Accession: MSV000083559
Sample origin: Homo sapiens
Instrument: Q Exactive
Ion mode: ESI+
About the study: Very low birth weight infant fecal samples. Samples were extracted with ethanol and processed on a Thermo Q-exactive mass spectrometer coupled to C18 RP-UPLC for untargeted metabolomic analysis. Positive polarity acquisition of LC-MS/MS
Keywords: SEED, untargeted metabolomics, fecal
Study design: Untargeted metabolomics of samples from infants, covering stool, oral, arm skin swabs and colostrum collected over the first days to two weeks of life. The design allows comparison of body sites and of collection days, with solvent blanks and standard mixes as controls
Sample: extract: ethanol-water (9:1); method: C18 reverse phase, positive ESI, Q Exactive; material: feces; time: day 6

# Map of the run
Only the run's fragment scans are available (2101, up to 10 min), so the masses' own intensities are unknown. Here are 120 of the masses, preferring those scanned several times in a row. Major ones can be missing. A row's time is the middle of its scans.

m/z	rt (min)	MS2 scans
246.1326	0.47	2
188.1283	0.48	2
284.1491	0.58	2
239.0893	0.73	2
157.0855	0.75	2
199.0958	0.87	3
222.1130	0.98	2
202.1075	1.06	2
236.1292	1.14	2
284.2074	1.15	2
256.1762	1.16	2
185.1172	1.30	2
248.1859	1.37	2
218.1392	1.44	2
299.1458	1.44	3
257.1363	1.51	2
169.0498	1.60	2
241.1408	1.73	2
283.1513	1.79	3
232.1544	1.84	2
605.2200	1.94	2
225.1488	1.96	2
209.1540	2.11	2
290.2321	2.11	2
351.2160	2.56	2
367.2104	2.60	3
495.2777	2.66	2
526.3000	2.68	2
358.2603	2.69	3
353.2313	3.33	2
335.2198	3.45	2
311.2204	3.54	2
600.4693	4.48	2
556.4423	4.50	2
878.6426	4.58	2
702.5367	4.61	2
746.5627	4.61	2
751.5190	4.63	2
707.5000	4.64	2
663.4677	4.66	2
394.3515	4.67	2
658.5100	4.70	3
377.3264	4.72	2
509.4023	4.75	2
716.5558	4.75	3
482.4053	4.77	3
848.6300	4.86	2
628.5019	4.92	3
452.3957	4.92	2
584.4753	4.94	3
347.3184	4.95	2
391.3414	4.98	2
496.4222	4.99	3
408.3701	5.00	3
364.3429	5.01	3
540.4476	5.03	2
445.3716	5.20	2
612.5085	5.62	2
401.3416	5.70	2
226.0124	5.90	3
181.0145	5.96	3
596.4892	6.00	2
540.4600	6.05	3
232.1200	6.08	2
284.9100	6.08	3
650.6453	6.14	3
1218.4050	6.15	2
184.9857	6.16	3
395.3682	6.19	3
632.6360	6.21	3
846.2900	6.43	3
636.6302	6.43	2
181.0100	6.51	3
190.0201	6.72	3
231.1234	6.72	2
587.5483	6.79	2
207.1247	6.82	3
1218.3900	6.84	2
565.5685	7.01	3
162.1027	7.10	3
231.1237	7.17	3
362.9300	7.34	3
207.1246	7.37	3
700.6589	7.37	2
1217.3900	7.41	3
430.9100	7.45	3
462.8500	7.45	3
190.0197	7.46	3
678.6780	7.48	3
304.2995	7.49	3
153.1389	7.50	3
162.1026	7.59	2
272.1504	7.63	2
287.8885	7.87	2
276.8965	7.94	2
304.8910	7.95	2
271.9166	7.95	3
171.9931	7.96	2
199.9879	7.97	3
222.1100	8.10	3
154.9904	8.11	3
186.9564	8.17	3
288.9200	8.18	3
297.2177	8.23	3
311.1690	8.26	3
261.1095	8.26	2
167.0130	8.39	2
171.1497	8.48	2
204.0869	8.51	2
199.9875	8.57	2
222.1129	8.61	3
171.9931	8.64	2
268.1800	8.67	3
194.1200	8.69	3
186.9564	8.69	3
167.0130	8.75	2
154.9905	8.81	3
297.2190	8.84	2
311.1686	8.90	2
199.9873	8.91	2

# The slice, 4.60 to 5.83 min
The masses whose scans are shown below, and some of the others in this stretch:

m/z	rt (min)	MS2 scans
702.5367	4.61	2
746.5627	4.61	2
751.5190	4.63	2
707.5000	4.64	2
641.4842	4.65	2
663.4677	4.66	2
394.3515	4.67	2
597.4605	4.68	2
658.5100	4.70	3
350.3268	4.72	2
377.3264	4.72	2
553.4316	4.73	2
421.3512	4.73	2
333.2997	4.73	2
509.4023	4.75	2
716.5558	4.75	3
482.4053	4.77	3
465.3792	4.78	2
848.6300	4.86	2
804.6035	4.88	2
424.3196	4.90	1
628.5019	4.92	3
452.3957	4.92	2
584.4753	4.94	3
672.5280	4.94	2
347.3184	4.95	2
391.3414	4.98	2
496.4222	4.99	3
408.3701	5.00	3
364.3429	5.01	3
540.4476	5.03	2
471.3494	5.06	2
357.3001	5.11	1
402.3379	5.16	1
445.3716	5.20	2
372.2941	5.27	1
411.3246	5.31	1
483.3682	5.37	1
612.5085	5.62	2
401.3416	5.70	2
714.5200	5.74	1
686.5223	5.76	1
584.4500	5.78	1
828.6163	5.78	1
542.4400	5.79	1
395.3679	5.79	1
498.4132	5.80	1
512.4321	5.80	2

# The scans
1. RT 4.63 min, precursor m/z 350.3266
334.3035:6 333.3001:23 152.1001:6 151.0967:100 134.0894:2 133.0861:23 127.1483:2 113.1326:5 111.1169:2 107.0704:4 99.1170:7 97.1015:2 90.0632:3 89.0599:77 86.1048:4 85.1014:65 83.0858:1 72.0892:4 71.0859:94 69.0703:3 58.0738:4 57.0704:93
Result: [M+NH4]+ of C19H40O4; a weak lead is 2-[2-(2-tridecoxyethoxy)ethoxy]ethanol, CCCCCCCCCCCCCOCCOCCOCCO or something close to it. Class: Organooxygen compounds.
Peak assignments: 57.0704 C4H9+ | 71.0859 C5H11+ | 85.1014 C6H13+ | 99.1170 C7H15+ | 107.0704 C4H11O3+ | 113.1326 C8H17+ | 151.0967 C6H15O4+ | 333.3001 C19H41O4+

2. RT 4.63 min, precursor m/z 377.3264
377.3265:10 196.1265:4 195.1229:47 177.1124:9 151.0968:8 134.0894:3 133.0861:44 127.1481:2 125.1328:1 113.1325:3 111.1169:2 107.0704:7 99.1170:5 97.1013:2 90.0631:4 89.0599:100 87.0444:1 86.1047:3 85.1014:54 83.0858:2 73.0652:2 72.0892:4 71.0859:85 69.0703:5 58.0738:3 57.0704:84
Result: [M+H]+ of C21H44O5; a weak lead is 2-[2-[2-(2-tridecoxyethoxy)ethoxy]ethoxy]ethanol, CCCCCCCCCCCCCOCCOCCOCCOCCO or something close to it.
Peak assignments: 57.0704 C4H9+ | 69.0703 C5H9+ | 71.0859 C5H11+ | 85.1014 C6H13+ | 99.1170 C7H15+ | 107.0704 C4H11O3+ | 151.0968 C6H15O4+ | 195.1229 C8H19O5+ | 377.3265 precursor

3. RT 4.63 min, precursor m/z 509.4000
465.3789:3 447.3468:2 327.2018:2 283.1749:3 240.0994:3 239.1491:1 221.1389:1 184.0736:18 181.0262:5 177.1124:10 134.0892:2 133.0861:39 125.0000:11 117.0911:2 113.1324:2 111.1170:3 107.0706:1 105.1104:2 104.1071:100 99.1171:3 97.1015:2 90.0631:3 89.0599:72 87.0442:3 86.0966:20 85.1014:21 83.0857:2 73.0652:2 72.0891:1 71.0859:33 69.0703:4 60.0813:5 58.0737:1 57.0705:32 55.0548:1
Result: Small ions: 104.1071 C5H14NO+, 89.0599 C4H9O2+, 86.0966 C5H12N+, 85.1014 C6H13+, 71.0859 C5H11+, 60.0813 C3H10N+, 57.0705 C4H9+.

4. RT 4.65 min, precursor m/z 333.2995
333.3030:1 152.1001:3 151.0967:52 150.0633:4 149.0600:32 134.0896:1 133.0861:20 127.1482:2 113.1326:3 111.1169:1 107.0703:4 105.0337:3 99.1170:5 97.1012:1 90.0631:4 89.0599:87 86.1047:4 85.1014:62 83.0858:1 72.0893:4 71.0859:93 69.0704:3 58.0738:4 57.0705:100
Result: Appears at about the same time as scan 1, and the two masses fit one molecule, C19H40O4, as [M+NH4]+ there and [M+H]+ here. [M+H]+ of C19H40O4; a weak lead is 2-[2-(2-tridecoxyethoxy)ethoxy]ethanol, CCCCCCCCCCCCCOCCOCCOCCO or something close to it. Class: Organooxygen compounds.
Peak assignments: 57.0705 C4H9+ | 71.0859 C5H11+ | 85.1014 C6H13+ | 99.1170 C7H15+ | 107.0703 C4H11O3+ | 151.0967 C6H15O4+ | 333.3030 precursor

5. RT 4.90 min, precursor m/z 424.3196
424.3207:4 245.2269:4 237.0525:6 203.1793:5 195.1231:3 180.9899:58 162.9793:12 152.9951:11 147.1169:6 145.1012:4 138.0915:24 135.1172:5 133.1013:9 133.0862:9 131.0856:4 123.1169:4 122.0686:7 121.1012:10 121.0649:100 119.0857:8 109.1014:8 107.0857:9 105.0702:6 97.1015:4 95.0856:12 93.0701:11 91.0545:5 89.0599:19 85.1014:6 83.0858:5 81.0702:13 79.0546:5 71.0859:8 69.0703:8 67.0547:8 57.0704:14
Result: Ion C28H42NO2+, likely [M+H]+ of C28H41NO2; structure open. Class: Phenols.
Peak assignments: 57.0704 C4H9+ | 67.0547 C5H7+ | 69.0703 C5H9+ | 71.0859 C5H11+ | 79.0546 C6H7+ | 81.0702 C6H9+ | 83.0858 C6H11+ | 85.1014 C6H13+ | 91.0545 C7H7+ | 93.0701 C7H9+ | 95.0856 C7H11+ | 105.0702 C8H9+ | 107.0857 C8H11+ | 109.1014 C8H13+ | 119.0857 C9H11+ | 121.0649 C8H9O+ | 121.1012 C9H13+ | 123.1169 C9H15+ | 133.1013 C10H13+ | 135.1172 C10H15+ | 138.0915 C8H12NO+ | 147.1169 C11H15+ | 203.1793 C15H23+ | 245.2269 C18H29+ | 424.3207 precursor

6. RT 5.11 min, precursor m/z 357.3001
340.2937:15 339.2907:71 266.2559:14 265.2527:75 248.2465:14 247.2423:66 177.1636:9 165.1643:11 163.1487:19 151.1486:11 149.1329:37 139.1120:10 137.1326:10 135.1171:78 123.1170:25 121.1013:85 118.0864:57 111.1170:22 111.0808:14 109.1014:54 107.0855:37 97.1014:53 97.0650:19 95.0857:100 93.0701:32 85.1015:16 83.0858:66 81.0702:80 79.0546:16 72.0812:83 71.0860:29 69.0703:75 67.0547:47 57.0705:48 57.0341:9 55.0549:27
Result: C21H40O4, seen as [M+H]+: MG 18:1.
Peak assignments: 55.0549 C4H7+ | 57.0341 C3H5O+ | 57.0705 C4H9+ | 67.0547 C5H7+ | 69.0703 C5H9+ | 71.0860 C5H11+ | 79.0546 C6H7+ | 81.0702 C6H9+ | 83.0858 C6H11+ | 85.1015 C6H13+ | 93.0701 C7H9+ | 95.0857 C7H11+ | 97.0650 C6H9O+ | 97.1014 C7H13+ | 107.0855 C8H11+ | 109.1014 C8H13+ | 111.0808 C7H11O+ | 111.1170 C8H15+ | 121.1013 C9H13+ | 123.1170 C9H15+ | 135.1171 C10H15+ | 137.1326 C10H17+ | 139.1120 C9H15O+ | 149.1329 C11H17+ | 151.1486 C11H19+ | 163.1487 C12H19+ | 165.1643 C12H21+ | 177.1636 C13H21+ | 247.2423 C18H31+ | 265.2527 C18H33O+ | 339.2907 C21H39O3+

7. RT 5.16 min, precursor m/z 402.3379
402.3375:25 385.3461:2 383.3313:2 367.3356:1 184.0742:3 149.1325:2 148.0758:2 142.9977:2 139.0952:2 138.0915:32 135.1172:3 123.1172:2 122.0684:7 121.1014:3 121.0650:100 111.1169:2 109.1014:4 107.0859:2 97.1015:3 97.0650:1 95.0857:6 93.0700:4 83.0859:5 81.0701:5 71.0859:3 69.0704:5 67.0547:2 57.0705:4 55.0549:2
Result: Ion C26H44NO2+, likely [M+H]+ of C26H43NO2; structure open. Class: Phenols.
Peak assignments: 69.0704 C5H9+ | 81.0701 C6H9+ | 83.0859 C6H11+ | 95.0857 C7H11+ | 121.0650 C8H9O+ | 138.0915 C8H12NO+ | 402.3375 precursor

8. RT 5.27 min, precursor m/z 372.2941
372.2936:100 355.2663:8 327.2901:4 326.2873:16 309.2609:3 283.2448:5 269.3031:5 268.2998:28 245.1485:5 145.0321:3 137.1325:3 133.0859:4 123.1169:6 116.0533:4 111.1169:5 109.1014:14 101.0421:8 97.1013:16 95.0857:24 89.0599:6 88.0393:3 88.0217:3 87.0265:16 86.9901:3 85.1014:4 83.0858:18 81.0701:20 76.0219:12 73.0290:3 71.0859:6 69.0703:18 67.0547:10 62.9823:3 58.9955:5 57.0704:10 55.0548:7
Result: Ion C21H42NO2S+, likely [M+H]+ of C21H41NO2S; structure open. Class: Carboxylic acids and derivatives.
Candidates for C21H41NO2S [M+H]+, with the chance of each: CCCCCCCCCCCCCCCCCC1NC(C(=O)O)CS1 (in silico), p=20% | not listed, p=80%
Peak assignments: 55.0548 C4H7+ | 57.0704 C4H9+ | 58.9955 C2H3S+ | 67.0547 C5H7+ | 69.0703 C5H9+ | 71.0859 C5H11+ | 73.0290 C3H5O2+ | 76.0219 C2H6NS+ | 81.0701 C6H9+ | 83.0858 C6H11+ | 85.1014 C6H13+ | 86.9901 C3H3OS+ | 87.0265 C4H7S+ | 88.0217 C3H6NS+ | 88.0393 C3H6NO2+ | 95.0857 C7H11+ | 97.1013 C7H13+ | 101.0421 C5H9S+ | 109.1014 C8H13+ | 111.1169 C8H15+ | 116.0533 C5H10NS+ | 123.1169 C9H15+ | 137.1325 C10H17+ | 145.0321 C6H9O2S+ | 268.2998 C18H38N+ | 283.2448 C18H35S+ | 309.2609 C20H37S+ | 326.2873 C20H40NS+ | 355.2663 C21H39O2S+ | 372.2936 precursor

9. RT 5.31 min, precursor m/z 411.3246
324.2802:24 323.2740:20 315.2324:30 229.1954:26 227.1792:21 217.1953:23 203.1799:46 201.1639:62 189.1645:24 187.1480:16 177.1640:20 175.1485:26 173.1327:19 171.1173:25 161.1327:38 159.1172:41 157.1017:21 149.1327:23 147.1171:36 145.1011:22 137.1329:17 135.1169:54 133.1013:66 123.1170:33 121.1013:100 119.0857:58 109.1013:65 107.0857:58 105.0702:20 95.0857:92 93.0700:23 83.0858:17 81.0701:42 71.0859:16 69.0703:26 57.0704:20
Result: The ion is C28H43O2+.
Peak assignments: 57.0704 C4H9+ | 69.0703 C5H9+ | 71.0859 C5H11+ | 81.0701 C6H9+ | 83.0858 C6H11+ | 93.0700 C7H9+ | 95.0857 C7H11+ | 105.0702 C8H9+ | 107.0857 C8H11+ | 109.1013 C8H13+ | 119.0857 C9H11+ | 121.1013 C9H13+ | 123.1170 C9H15+ | 133.1013 C10H13+ | 135.1169 C10H15+ | 137.1329 C10H17+ | 145.1011 C11H13+ | 147.1171 C11H15+ | 149.1327 C11H17+ | 157.1017 C12H13+ | 159.1172 C12H15+ | 161.1327 C12H17+ | 171.1173 C13H15+ | 173.1327 C13H17+ | 175.1485 C13H19+ | 177.1640 C13H21+ | 187.1480 C14H19+ | 189.1645 C14H21+ | 201.1639 C15H21+ | 203.1799 C15H23+ | 217.1953 C16H25+ | 227.1792 C17H23+ | 229.1954 C17H25+ | 315.2324 C21H31O2+ | 323.2740 C24H35+ | 324.2802 C24H36+•

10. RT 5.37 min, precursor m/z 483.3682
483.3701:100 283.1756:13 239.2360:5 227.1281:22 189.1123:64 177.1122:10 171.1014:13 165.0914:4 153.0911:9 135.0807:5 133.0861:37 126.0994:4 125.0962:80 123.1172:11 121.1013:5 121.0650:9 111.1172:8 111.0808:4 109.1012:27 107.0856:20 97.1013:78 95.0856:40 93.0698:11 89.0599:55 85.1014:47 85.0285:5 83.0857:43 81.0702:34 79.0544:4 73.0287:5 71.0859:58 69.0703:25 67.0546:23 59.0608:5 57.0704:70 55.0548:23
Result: The ion is C28H51O6+. May be an in-source fragment.
Peak assignments: 55.0548 C4H7+ | 57.0704 C4H9+ | 67.0546 C5H7+ | 69.0703 C5H9+ | 71.0859 C5H11+ | 73.0287 C3H5O2+ | 79.0544 C6H7+ | 81.0702 C6H9+ | 83.0857 C6H11+ | 85.0285 C4H5O2+ | 85.1014 C6H13+ | 93.0698 C7H9+ | 95.0856 C7H11+ | 97.1013 C7H13+ | 107.0856 C8H11+ | 109.1012 C8H13+ | 111.0808 C7H11O+ | 111.1172 C8H15+ | 121.0650 C8H9O+ | 121.1013 C9H13+ | 123.1172 C9H15+ | 125.0962 C8H13O+ | 135.0807 C9H11O+ | 153.0911 C9H13O2+ | 165.0914 C10H13O2+ | 171.1014 C9H15O3+ | 189.1123 C9H17O4+ | 227.1281 C12H19O4+ | 239.2360 C16H31O+ | 483.3701 precursor

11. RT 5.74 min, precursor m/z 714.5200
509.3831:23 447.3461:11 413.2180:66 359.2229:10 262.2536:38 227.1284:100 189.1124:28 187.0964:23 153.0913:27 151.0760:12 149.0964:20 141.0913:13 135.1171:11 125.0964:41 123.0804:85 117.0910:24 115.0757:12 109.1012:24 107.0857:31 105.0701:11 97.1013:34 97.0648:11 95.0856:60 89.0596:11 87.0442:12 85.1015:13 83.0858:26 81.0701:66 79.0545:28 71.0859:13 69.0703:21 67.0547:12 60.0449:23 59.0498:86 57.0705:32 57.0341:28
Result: Ion formula probably C39H72NO10+. This scan alone may not settle the call.
Peak assignments: 57.0341 C3H5O+ | 57.0705 C4H9+ | 59.0498 C3H7O+ | 67.0547 C5H7+ | 69.0703 C5H9+ | 71.0859 C5H11+ | 79.0545 C6H7+ | 81.0701 C6H9+ | 83.0858 C6H11+ | 85.1015 C6H13+ | 87.0442 C4H7O2+ | 95.0856 C7H11+ | 97.0648 C6H9O+ | 97.1013 C7H13+ | 105.0701 C8H9+ | 107.0857 C8H11+ | 109.1012 C8H13+ | 115.0757 C6H11O2+ | 117.0910 C6H13O2+ | 123.0804 C8H11O+ | 125.0964 C8H13O+ | 135.1171 C10H15+ | 141.0913 C8H13O2+ | 149.0964 C10H13O+ | 151.0760 C9H11O2+ | 153.0913 C9H13O2+ | 187.0964 C9H15O4+ | 189.1124 C9H17O4+ | 227.1284 C12H19O4+ | 262.2536 C18H32N+ | 359.2229 C22H31O4+ | 413.2180 C21H33O8+ | 447.3461 C28H47O4+ | 509.3831 C30H53O6+

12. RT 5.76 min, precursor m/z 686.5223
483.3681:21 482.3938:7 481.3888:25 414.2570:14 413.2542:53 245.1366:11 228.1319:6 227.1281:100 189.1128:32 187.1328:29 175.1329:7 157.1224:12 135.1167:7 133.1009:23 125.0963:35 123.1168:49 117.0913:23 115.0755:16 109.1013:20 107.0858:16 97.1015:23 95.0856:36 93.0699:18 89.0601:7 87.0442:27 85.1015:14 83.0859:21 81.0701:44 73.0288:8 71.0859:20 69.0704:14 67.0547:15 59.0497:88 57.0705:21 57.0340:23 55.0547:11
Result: Ion formula probably C38H72NO9+.
Peak assignments: 55.0547 C4H7+ | 57.0340 C3H5O+ | 57.0705 C4H9+ | 59.0497 C3H7O+ | 67.0547 C5H7+ | 69.0704 C5H9+ | 71.0859 C5H11+ | 73.0288 C3H5O2+ | 81.0701 C6H9+ | 83.0859 C6H11+ | 85.1015 C6H13+ | 87.0442 C4H7O2+ | 93.0699 C7H9+ | 95.0856 C7H11+ | 97.1015 C7H13+ | 107.0858 C8H11+ | 109.1013 C8H13+ | 115.0755 C6H11O2+ | 117.0913 C6H13O2+ | 123.1168 C9H15+ | 125.0963 C8H13O+ | 133.1009 C10H13+ | 135.1167 C10H15+ | 157.1224 C9H17O2+ | 175.1329 C9H19O3+ | 187.1328 C10H19O3+ | 189.1128 C9H17O4+ | 227.1281 C12H19O4+ | 413.2542 C22H37O7+ | 481.3888 C29H53O5+ | 483.3681 C28H51O6+

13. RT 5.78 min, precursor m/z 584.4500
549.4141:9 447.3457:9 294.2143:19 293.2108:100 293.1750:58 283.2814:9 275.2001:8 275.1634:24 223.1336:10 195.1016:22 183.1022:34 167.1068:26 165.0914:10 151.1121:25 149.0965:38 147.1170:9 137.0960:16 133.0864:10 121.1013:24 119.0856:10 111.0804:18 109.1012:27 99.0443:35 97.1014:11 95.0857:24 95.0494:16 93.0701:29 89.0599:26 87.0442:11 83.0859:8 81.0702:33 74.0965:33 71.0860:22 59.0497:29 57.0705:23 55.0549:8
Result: Ion formula probably C33H62NO7+.
Peak assignments: 55.0549 C4H7+ | 57.0705 C4H9+ | 59.0497 C3H7O+ | 71.0860 C5H11+ | 81.0702 C6H9+ | 83.0859 C6H11+ | 87.0442 C4H7O2+ | 93.0701 C7H9+ | 95.0494 C6H7O+ | 95.0857 C7H11+ | 97.1014 C7H13+ | 99.0443 C5H7O2+ | 109.1012 C8H13+ | 111.0804 C7H11O+ | 119.0856 C9H11+ | 121.1013 C9H13+ | 137.0960 C9H13O+ | 147.1170 C11H15+ | 149.0965 C10H13O+ | 151.1121 C10H15O+ | 165.0914 C10H13O2+ | 167.1068 C10H15O2+ | 183.1022 C10H15O3+ | 195.1016 C11H15O3+ | 223.1336 C13H19O3+ | 275.1634 C17H23O3+ | 275.2001 C18H27O2+ | 293.1750 C17H25O4+ | 293.2108 C18H29O3+ | 549.4141 C33H57O6+

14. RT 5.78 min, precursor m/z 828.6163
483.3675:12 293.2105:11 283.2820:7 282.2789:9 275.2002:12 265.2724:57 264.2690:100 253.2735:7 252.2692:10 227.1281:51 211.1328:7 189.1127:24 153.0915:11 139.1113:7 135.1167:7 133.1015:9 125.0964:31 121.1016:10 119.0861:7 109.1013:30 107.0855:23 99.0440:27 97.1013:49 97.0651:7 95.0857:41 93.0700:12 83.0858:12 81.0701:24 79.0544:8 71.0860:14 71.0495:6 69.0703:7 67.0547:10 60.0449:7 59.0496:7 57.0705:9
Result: Small ions: 135.1167 C10H15+, 133.1015 C10H13+, 125.0964 C8H13O+, 121.1016 C9H13+, 119.0861 C9H11+, 109.1013 C8H13+, 107.0855 C8H11+, 97.1013 C7H13+, 97.0651 C6H9O+, 95.0857 C7H11+, 93.0700 C7H9+, 83.0858 C6H11+, 81.0701 C6H9+, 79.0544 C6H7+, 71.0860 C5H11+, 71.0495 C4H7O+, 69.0703 C5H9+, 67.0547 C5H7+, 60.0449 C2H6NO+, 59.0496 C3H7O+, 57.0705 C4H9+.

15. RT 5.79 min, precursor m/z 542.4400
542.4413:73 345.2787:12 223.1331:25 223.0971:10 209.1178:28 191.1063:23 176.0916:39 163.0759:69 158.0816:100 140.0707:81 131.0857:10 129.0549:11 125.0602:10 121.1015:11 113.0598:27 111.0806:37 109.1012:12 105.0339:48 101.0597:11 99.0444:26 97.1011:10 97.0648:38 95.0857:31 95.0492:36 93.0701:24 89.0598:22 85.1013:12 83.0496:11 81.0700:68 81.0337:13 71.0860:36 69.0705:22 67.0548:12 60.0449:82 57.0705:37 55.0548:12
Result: Ion formula probably C31H60NO6+. This scan alone may not settle the call.
Peak assignments: 55.0548 C4H7+ | 57.0705 C4H9+ | 67.0548 C5H7+ | 69.0705 C5H9+ | 71.0860 C5H11+ | 81.0337 C5H5O+ | 81.0700 C6H9+ | 83.0496 C5H7O+ | 85.1013 C6H13+ | 93.0701 C7H9+ | 95.0492 C6H7O+ | 95.0857 C7H11+ | 97.0648 C6H9O+ | 97.1011 C7H13+ | 99.0444 C5H7O2+ | 101.0597 C5H9O2+ | 105.0339 C7H5O+ | 109.1012 C8H13+ | 111.0806 C7H11O+ | 113.0598 C6H9O2+ | 121.1015 C9H13+ | 125.0602 C7H9O2+ | 129.0549 C6H9O3+ | 131.0857 C10H11+ | 158.0816 C7H12NO3+ | 163.0759 C10H11O2+ | 176.0916 C7H14NO4+ | 191.1063 C12H15O2+ | 209.1178 C12H17O3+ | 223.0971 C12H15O4+ | 223.1331 C13H19O3+ | 542.4413 precursor

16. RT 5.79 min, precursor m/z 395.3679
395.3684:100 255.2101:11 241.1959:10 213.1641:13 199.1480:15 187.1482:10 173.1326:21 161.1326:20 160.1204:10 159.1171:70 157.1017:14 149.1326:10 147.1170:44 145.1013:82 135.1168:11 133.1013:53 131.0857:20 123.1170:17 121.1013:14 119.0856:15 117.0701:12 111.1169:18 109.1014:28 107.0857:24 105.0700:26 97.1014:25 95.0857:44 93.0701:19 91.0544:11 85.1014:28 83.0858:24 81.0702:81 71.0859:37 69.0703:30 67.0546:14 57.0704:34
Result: Ion C29H47+, likely [M+H-2H2O]+ of C29H50O2; structure open. Class: Steroids and steroid derivatives.
Peak assignments: 57.0704 C4H9+ | 67.0546 C5H7+ | 69.0703 C5H9+ | 71.0859 C5H11+ | 81.0702 C6H9+ | 83.0858 C6H11+ | 85.1014 C6H13+ | 91.0544 C7H7+ | 93.0701 C7H9+ | 95.0857 C7H11+ | 97.1014 C7H13+ | 105.0700 C8H9+ | 107.0857 C8H11+ | 109.1014 C8H13+ | 111.1169 C8H15+ | 117.0701 C9H9+ | 119.0856 C9H11+ | 121.1013 C9H13+ | 123.1170 C9H15+ | 131.0857 C10H11+ | 133.1013 C10H13+ | 135.1168 C10H15+ | 145.1013 C11H13+ | 147.1170 C11H15+ | 149.1326 C11H17+ | 157.1017 C12H13+ | 159.1171 C12H15+ | 161.1326 C12H17+ | 173.1326 C13H17+ | 187.1482 C14H19+ | 199.1480 C15H19+ | 213.1641 C16H21+ | 241.1959 C18H25+ | 255.2101 C19H27+ | 395.3684 precursor

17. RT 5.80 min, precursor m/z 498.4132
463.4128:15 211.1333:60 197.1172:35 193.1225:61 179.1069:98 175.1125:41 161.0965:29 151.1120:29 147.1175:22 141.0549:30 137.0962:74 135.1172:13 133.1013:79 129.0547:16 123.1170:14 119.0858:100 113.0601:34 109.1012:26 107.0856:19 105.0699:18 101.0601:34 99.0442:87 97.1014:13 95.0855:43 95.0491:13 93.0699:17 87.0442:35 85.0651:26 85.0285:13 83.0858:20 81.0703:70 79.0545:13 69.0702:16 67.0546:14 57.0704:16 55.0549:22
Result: Ion formula probably C29H56NO5+. Another ion of the same compound would help confirm this.
Peak assignments: 55.0549 C4H7+ | 57.0704 C4H9+ | 67.0546 C5H7+ | 69.0702 C5H9+ | 79.0545 C6H7+ | 81.0703 C6H9+ | 83.0858 C6H11+ | 85.0285 C4H5O2+ | 85.0651 C5H9O+ | 87.0442 C4H7O2+ | 93.0699 C7H9+ | 95.0491 C6H7O+ | 95.0855 C7H11+ | 97.1014 C7H13+ | 99.0442 C5H7O2+ | 101.0601 C5H9O2+ | 105.0699 C8H9+ | 107.0856 C8H11+ | 109.1012 C8H13+ | 113.0601 C6H9O2+ | 119.0858 C9H11+ | 123.1170 C9H15+ | 129.0547 C6H9O3+ | 133.1013 C10H13+ | 135.1172 C10H15+ | 137.0962 C9H13O+ | 141.0549 C7H9O3+ | 147.1175 C11H15+ | 151.1120 C10H15O+ | 161.0965 C11H13O+ | 175.1125 C12H15O+ | 179.1069 C11H15O2+ | 193.1225 C12H17O2+ | 197.1172 C11H17O3+ | 211.1333 C12H19O3+

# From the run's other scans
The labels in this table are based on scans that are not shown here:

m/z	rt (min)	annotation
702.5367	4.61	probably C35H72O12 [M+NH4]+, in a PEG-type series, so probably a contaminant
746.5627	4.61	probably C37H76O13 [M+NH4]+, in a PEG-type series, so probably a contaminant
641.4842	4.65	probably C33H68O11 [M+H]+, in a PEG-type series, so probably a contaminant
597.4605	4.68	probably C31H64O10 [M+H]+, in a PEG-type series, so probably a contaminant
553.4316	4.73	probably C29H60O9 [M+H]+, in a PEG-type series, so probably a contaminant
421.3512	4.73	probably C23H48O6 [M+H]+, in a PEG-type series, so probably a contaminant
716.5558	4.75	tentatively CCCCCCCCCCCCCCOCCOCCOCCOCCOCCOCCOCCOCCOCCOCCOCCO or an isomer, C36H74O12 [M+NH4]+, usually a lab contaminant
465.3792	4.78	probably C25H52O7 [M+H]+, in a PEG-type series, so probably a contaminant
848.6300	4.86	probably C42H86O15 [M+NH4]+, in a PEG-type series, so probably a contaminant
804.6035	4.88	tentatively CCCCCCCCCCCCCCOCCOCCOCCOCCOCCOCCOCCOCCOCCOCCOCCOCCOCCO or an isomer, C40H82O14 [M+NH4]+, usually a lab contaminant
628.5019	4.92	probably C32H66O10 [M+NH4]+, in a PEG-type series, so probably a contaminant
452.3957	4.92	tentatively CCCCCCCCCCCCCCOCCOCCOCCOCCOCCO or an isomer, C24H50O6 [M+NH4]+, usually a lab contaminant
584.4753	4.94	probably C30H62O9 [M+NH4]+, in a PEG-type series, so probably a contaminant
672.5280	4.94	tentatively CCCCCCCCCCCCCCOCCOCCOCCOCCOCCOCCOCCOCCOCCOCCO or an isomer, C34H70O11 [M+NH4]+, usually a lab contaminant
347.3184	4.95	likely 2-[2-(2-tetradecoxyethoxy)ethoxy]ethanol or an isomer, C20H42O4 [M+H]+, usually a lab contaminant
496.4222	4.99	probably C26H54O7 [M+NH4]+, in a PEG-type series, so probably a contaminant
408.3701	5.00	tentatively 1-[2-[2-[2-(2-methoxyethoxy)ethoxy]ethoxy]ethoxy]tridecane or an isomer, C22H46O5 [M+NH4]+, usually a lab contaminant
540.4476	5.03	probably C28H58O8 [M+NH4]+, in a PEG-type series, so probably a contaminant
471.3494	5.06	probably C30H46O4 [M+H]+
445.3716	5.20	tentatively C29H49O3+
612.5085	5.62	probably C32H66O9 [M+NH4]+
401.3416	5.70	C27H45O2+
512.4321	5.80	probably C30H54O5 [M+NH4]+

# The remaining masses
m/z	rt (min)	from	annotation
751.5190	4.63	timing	probably [M+Na]+ of the molecule that gives 746.5627 (C37H76O13), in a PEG-type series, so probably a contaminant
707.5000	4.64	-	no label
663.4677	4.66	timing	probably [M+Na]+ of the molecule that gives 641.4842 (C33H68O11), in a PEG-type series, so probably a contaminant
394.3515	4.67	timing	probably [M+NH4]+ of the molecule that gives 377.3264 (C21H44O5), usually a lab contaminant
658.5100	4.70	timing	probably [M+NH4]+ of the molecule that gives 641.4842 (C33H68O11), in a PEG-type series, so probably a contaminant
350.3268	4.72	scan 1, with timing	probably [M+NH4]+ of the molecule that gives 333.2997 (tentatively 2-[2-(2-tridecoxyethoxy)ethoxy]ethanol or an isomer), usually a lab contaminant
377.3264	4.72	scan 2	tentatively 2-[2-[2-(2-tridecoxyethoxy)ethoxy]ethoxy]ethanol or an isomer, C21H44O5 [M+H]+, usually a lab contaminant
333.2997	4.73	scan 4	tentatively 2-[2-(2-tridecoxyethoxy)ethoxy]ethanol or an isomer, C19H40O4 [M+H]+, usually a lab contaminant
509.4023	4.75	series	likely an ethoxylated polymer, one of a series 44.026 Da apart in neutral mass
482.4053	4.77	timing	probably [M+NH4]+ of the molecule that gives 465.3792 (C25H52O7), in a PEG-type series, so probably a contaminant
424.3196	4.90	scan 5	probably C28H41NO2 [M+H]+
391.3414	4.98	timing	probably [M+H]+ of the molecule that gives 408.3701 (C22H46O5), usually a lab contaminant
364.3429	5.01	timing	probably [M+NH4]+ of the molecule that gives 347.3184 (likely 2-[2-(2-tetradecoxyethoxy)ethoxy]ethanol or an isomer), usually a lab contaminant
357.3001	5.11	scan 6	putatively MG 18:1, C21H40O4 [M+H]+
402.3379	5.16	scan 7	probably C26H43NO2 [M+H]+
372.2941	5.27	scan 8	probably C21H41NO2S [M+H]+
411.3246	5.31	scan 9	C28H43O2+
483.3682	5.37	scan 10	probably C28H51O6+
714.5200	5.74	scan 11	tentatively C39H72NO10+
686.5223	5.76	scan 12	tentatively C38H72NO9+
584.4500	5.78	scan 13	tentatively C33H62NO7+
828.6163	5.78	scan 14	no label
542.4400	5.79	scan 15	tentatively C31H60NO6+
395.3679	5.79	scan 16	probably C29H50O2 [M+H-2H2O]+
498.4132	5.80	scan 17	tentatively C29H56NO5+

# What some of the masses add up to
- At 4.61 min, 2 masses probably come from one molecule, C37H76O13, in a PEG-type series, so probably a contaminant: 746.5627 [M+NH4]+ and 751.5190 [M+Na]+.
- At 4.65 min, 3 masses probably come from one molecule, C33H68O11, in a PEG-type series, so probably a contaminant: 641.4842 [M+H]+, 663.4677 [M+Na]+ and 658.5100 [M+NH4]+.
- At 4.72 min, 2 masses probably come from one molecule, tentatively 2-[2-[2-(2-tridecoxyethoxy)ethoxy]ethoxy]ethanol or an isomer (C21H44O5), usually a lab contaminant: 377.3264 [M+H]+ and 394.3515 [M+NH4]+.
- At 4.73 min, 2 masses probably come from one molecule, tentatively 2-[2-(2-tridecoxyethoxy)ethoxy]ethanol or an isomer (C19H40O4), usually a lab contaminant: 333.2997 [M+H]+ and 350.3268 [M+NH4]+.
- At 4.78 min, 2 masses probably come from one molecule, C25H52O7, in a PEG-type series, so probably a contaminant: 465.3792 [M+H]+ and 482.4053 [M+NH4]+.
- At 4.95 min, 2 masses probably come from one molecule, likely 2-[2-(2-tetradecoxyethoxy)ethoxy]ethanol or an isomer (C20H42O4), usually a lab contaminant: 347.3184 [M+H]+ and 364.3429 [M+NH4]+.
- At 5.00 min, 2 masses probably come from one molecule, tentatively 1-[2-[2-[2-(2-methoxyethoxy)ethoxy]ethoxy]ethoxy]tridecane or an isomer (C22H46O5), usually a lab contaminant: 408.3701 [M+NH4]+ and 391.3414 [M+H]+.